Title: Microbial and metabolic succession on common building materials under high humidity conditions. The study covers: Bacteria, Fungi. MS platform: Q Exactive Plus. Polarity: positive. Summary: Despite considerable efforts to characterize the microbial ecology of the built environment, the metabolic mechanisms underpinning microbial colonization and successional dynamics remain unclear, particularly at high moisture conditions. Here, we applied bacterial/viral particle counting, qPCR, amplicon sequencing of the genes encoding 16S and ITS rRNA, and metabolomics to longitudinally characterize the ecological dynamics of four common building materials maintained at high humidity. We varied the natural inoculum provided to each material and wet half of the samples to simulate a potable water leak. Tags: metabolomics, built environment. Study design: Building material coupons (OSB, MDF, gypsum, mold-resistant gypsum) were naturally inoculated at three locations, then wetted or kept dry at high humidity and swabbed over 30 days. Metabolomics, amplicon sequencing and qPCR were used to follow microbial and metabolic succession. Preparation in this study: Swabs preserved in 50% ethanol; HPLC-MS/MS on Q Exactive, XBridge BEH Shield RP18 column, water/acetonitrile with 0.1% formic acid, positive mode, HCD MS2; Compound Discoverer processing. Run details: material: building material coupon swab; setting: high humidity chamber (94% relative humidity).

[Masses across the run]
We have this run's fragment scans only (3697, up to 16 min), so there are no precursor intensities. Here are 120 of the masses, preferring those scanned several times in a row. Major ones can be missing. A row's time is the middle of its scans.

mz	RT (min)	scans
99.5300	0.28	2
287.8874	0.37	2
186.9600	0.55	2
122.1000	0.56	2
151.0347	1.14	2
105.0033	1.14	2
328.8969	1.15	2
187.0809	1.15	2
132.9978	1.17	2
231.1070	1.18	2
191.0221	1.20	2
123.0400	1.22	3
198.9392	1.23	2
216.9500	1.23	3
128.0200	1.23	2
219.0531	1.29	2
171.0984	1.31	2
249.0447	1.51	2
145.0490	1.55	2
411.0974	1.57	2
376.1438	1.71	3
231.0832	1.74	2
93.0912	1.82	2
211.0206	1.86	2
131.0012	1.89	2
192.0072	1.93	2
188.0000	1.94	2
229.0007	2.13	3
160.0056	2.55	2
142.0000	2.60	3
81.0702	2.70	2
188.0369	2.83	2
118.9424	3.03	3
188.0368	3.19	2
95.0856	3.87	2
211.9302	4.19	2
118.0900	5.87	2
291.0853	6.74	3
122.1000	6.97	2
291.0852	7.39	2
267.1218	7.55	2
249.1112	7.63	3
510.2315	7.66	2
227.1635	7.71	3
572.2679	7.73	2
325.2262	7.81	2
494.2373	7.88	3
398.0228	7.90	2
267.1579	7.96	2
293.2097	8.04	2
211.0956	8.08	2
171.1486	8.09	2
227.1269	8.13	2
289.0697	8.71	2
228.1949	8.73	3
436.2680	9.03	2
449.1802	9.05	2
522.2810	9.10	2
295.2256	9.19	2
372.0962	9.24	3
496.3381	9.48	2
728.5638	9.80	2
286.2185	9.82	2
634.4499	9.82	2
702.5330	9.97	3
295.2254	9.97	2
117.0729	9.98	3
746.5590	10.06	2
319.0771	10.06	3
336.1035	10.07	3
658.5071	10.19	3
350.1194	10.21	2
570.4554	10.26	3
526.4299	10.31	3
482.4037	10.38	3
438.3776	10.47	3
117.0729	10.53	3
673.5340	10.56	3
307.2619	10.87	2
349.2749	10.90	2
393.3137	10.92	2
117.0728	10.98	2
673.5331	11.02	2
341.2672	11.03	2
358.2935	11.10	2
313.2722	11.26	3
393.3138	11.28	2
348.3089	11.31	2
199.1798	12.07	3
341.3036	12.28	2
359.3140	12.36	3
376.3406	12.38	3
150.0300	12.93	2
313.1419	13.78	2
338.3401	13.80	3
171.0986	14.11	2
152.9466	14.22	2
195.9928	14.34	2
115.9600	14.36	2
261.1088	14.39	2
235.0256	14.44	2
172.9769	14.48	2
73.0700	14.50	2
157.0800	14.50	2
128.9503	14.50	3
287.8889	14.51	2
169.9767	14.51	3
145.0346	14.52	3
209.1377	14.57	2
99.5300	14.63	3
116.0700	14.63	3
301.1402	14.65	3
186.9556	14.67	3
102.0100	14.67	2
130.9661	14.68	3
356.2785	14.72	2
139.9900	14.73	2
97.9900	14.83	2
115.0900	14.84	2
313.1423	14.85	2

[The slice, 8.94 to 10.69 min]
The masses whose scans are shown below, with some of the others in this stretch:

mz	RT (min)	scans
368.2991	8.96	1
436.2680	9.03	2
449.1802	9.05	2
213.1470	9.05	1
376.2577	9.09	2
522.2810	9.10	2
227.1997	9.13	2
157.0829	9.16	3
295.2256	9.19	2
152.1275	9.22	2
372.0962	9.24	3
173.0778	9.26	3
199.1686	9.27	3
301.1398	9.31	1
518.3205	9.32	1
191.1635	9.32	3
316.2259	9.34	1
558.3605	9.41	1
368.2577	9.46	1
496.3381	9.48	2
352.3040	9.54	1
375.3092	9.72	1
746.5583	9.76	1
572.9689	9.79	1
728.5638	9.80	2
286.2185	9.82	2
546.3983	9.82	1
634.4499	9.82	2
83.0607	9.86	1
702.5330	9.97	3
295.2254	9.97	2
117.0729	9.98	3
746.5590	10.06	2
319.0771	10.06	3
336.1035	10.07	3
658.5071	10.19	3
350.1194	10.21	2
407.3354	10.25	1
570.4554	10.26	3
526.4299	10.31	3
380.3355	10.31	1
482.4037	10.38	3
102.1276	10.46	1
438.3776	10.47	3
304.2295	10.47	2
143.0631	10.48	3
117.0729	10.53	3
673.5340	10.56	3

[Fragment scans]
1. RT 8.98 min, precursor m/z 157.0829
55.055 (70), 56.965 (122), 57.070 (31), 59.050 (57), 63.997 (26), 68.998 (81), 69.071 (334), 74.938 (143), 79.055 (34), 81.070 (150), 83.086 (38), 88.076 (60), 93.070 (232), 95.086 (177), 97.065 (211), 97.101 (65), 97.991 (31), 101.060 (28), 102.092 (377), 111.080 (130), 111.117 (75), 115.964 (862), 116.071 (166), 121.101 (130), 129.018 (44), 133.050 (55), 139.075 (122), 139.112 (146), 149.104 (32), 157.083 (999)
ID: The ion is C6H14NaO3+. Another ion of the same compound would help confirm this. Some main peaks are unassigned, so the spectrum may be mixed.

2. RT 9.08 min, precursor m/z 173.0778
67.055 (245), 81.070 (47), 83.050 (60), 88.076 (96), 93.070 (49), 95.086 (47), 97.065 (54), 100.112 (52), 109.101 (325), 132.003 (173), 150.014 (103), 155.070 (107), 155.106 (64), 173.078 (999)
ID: Tentative composition C6H14NaO4+.

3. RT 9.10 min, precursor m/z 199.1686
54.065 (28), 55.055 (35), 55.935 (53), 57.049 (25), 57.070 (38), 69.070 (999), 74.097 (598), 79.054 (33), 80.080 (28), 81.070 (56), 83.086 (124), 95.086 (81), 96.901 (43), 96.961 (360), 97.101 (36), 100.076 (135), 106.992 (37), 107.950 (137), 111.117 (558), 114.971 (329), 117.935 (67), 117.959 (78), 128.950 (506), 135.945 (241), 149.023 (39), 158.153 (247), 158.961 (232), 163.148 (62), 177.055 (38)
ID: Likely formula C12H22O2 ([M+H]+, ion C12H23O2+). Some main peaks are unassigned, so the spectrum may be mixed.

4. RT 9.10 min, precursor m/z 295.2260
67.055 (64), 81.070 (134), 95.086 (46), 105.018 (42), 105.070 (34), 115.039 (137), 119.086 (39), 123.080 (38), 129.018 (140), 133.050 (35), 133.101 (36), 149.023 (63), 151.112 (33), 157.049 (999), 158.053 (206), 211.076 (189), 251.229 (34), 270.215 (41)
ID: The ion is C18H31O3+. This scan alone may not settle the call. Some main peaks are unassigned, so the spectrum may be mixed.

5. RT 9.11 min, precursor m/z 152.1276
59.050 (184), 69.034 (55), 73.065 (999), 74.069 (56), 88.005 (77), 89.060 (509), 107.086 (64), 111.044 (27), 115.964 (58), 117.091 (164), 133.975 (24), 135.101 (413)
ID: Likely 2-(2-Ethoxyethoxy)ethanol, CCOCCOCCO (C6H14O3, [M+NH4]+). Class: Organooxygen compounds.
Fragment ions: 59.050 C3H7O+; 69.034 C4H5O+; 73.065 C4H9O+ (piece *CCOCC); 89.060 C4H9O2+; 117.091 C6H13O2+ (H2O + NH3 lost); 135.101 C6H15O3+ (NH3 lost)
Ranked candidates for C6H14O3 [M+NH4]+: 0.78 2-(2-Ethoxyethoxy)ethanol, CCOCCOCCO; 0.22 not listed

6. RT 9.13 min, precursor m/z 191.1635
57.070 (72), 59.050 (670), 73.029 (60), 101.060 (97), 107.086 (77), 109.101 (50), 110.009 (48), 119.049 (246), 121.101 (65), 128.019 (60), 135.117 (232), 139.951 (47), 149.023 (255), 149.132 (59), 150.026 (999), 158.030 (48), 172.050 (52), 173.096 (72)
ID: Tentative composition C10H23O3+. Some main peaks are unassigned, so the spectrum may be mixed.

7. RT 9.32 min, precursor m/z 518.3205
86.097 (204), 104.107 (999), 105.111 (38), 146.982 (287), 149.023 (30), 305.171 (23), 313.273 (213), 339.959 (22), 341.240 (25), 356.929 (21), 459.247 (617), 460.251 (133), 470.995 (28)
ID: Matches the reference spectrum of LPC 16:0: C24H50NO7P, ion [M+Na]+.
Fragment ions: 86.097 C5H12N+; 104.107 C5H14NO+; 146.982 C2H5NaO4P+; 313.273 C19H37O3+; 459.247 C21H41NaO7P+ (C3H9N lost)

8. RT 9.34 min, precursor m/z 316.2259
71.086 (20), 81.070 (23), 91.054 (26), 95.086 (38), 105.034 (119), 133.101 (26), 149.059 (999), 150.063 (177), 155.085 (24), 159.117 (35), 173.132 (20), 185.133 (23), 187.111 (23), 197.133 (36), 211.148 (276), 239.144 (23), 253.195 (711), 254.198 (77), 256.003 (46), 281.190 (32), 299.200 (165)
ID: Likely formula C20H26O2 ([M+NH4]+, ion C20H30NO2+).
Fragment ions: 105.034 C7H5O+; 149.059 C9H9O2+; 211.148 C16H19+; 253.195 C19H25+ (CH5NO2 lost); 299.200 C20H27O2+ (NH3 lost)
Ranked candidates for C20H26O2 [M+NH4]+: 0.10 CC(C)c1ccc2c(c1)CC1OC(=O)C3(C)CCCC2(C)C13; 0.06 CC(C)c1ccc2c(c1)CCC1C3(C)CCCC21C(=O)OC3 (in silico); 0.84 not listed

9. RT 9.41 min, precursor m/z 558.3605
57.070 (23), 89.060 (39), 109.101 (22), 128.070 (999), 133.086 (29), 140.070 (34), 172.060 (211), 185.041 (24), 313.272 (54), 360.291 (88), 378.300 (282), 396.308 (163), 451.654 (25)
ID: Likely formula C29H51NO9 ([M+H]+, ion C29H52NO9+). Class: Fatty Acyls.
Fragment ions: 128.070 C6H10NO2+; 172.060 C7H10NO4+; 313.272 C19H37O3+; 360.291 C23H38NO2+; 378.300 C23H40NO3+
Ranked candidates for C29H51NO9 [M+H]+: 0.53 Epicoccamide, CC(CCCCCCCCCCCCCCOC1OC(CO)C(O)C(O)C1O)C(O)=C1C(=O)C(C)N(C)C1=O; 0.47 not listed

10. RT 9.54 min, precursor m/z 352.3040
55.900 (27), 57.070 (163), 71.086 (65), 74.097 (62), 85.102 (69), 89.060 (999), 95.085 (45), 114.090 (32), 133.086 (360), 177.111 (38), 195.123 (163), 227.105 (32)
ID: Likely formula C18H38O5 ([M+NH4]+, ion C18H42NO5+).
Fragment ions: 57.070 C4H9+; 71.086 C5H11+; 85.102 C6H13+; 95.085 C7H11+; 195.123 C8H19O5+
Ranked candidates for C18H38O5 [M+NH4]+: 0.37 2-[2-[2-(2-decoxyethoxy)ethoxy]ethoxy]ethanol, CCCCCCCCCCOCCOCCOCCOCCO; 0.05 2-[2-[2-[2-(8-methylnonoxy)ethoxy]ethoxy]ethoxy]ethanol, CC(C)CCCCCCCOCCOCCOCCOCCO; 0.58 not listed

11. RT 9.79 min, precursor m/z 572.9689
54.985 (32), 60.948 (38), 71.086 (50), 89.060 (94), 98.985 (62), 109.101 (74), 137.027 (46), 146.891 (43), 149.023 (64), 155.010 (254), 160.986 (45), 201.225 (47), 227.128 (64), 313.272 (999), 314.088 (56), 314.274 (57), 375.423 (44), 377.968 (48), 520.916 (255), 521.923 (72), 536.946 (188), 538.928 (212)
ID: By mass alone: 109.101 C8H13+, 89.060 C4H9O2+.

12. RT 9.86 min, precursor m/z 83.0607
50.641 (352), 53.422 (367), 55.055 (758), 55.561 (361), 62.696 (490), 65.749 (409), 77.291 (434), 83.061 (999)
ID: The ion is C4H7N2+. This scan alone may not settle the call.

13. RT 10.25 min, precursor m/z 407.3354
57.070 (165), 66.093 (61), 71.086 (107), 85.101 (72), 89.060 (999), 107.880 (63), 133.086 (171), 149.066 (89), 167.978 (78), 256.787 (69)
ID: [M+H]+ of C22H46O6; probably Laureth-5, CCCCCCCCCCCCOCCOCCOCCOCCOCCO or a near isomer.
Fragment ions: 57.070 C4H9+; 71.086 C5H11+; 85.101 C6H13+

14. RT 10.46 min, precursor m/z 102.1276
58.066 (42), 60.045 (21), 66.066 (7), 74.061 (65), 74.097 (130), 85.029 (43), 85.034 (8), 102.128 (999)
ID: Likely Triethylamine, CCN(CC)CC (C6H15N, [M+H]+).
Fragment ions: 58.066 C3H8N+ (C3H8 lost); 74.097 C4H12N+ (C2H4 lost); 102.128 C6H16N+ precursor
Ranked candidates for C6H15N [M+H]+: 0.80 Triethylamine, CCN(CC)CC; 0.20 not listed

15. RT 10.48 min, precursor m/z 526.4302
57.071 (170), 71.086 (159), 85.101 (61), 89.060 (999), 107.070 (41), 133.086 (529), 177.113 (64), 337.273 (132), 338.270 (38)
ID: Tentatively CCCCCCCCCCCCCOCCOCCOCCOCCOCCOCCOCCO or a related isomer (C27H56O8, [M+NH4]+).
Fragment ions: 57.071 C4H9+; 71.086 C5H11+; 85.101 C6H13+; 107.070 C4H11O3+

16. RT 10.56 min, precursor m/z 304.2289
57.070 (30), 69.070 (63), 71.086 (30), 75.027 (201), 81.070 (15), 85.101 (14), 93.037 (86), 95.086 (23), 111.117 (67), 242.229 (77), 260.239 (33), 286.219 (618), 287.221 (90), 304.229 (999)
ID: Precursor loses H2O to 286.219. By mass alone: 111.117 C8H15+, 69.070 C5H9+. Formula candidates: C16H34NO2S+ 0.46.

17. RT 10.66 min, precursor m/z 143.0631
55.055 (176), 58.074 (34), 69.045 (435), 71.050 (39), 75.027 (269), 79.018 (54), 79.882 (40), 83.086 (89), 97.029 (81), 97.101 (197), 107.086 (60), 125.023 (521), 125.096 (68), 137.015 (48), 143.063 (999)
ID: Tentative composition C6H11N2S+. This scan alone may not settle the call.

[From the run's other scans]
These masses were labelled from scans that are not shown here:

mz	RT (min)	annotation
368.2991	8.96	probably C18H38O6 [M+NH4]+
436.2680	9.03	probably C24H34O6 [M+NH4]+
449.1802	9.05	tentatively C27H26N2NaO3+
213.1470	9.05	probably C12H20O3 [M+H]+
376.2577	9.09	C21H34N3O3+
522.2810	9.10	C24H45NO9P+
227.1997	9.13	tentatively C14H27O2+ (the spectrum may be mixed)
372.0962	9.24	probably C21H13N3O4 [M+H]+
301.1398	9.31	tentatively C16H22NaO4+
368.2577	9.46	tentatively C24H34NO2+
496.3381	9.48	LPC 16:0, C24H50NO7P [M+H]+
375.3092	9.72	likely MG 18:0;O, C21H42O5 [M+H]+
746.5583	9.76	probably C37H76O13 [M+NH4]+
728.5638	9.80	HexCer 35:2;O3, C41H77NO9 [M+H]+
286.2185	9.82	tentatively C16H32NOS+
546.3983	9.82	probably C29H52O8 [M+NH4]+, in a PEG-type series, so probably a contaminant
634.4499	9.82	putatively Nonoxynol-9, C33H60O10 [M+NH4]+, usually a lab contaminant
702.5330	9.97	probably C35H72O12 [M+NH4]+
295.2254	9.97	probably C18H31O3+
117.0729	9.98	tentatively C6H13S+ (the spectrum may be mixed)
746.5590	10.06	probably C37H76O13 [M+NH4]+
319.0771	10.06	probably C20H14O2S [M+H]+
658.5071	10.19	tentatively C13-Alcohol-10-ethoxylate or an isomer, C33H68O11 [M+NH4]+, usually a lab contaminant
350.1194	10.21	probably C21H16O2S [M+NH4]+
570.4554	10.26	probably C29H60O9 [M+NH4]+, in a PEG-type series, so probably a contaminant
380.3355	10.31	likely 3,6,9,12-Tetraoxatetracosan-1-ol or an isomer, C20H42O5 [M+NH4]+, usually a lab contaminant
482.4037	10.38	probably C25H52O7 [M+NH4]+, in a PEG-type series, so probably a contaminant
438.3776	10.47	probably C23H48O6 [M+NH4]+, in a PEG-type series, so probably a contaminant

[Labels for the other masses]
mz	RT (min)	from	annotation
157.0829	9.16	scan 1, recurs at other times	probably C6H14NaO3+ (the spectrum may be mixed) (perhaps background, or a peak's tail)
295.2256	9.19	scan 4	probably C18H31O3+ (the spectrum may be mixed)
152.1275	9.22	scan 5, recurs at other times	likely 2-(2-Ethoxyethoxy)ethanol, C6H14O3 [M+NH4]+, usually a lab contaminant (perhaps background, or a peak's tail)
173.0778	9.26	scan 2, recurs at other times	tentatively C6H14NaO4+ (perhaps background, or a peak's tail)
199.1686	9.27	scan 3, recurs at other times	probably C12H22O2 [M+H]+ (the spectrum may be mixed) (perhaps background, or a peak's tail)
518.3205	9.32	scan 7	putatively LPC 16:0, C24H50NO7P [M+Na]+
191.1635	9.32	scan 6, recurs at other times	tentatively C10H23O3+ (the spectrum may be mixed) (perhaps background, or a peak's tail)
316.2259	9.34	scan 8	probably C20H26O2 [M+NH4]+
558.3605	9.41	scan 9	probably C29H51NO9 [M+H]+
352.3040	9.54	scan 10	probably C18H38O5 [M+NH4]+, in a PEG-type series, so probably a contaminant
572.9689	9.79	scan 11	unlabelled
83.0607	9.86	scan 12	probably C4H7N2+
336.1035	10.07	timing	probably [M+NH4]+ of the molecule that gives 319.0771 (C20H14O2S)
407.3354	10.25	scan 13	likely Laureth-5 or an isomer, C22H46O6 [M+H]+, usually a lab contaminant
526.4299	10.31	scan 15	tentatively CCCCCCCCCCCCCOCCOCCOCCOCCOCCOCCOCCO or an isomer, C27H56O8 [M+NH4]+, usually a lab contaminant
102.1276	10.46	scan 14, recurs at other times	likely Triethylamine, C6H15N [M+H]+, usually a lab contaminant (perhaps background, or a peak's tail)
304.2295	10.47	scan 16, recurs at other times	unlabelled (perhaps background, or a peak's tail)
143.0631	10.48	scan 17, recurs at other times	tentatively C6H11N2S+ (perhaps background, or a peak's tail)
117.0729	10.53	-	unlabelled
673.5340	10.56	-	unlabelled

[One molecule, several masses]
- At 10.06 min, 2 masses probably come from one molecule, C20H14O2S: 319.0771 [M+H]+ and 336.1035 [M+NH4]+.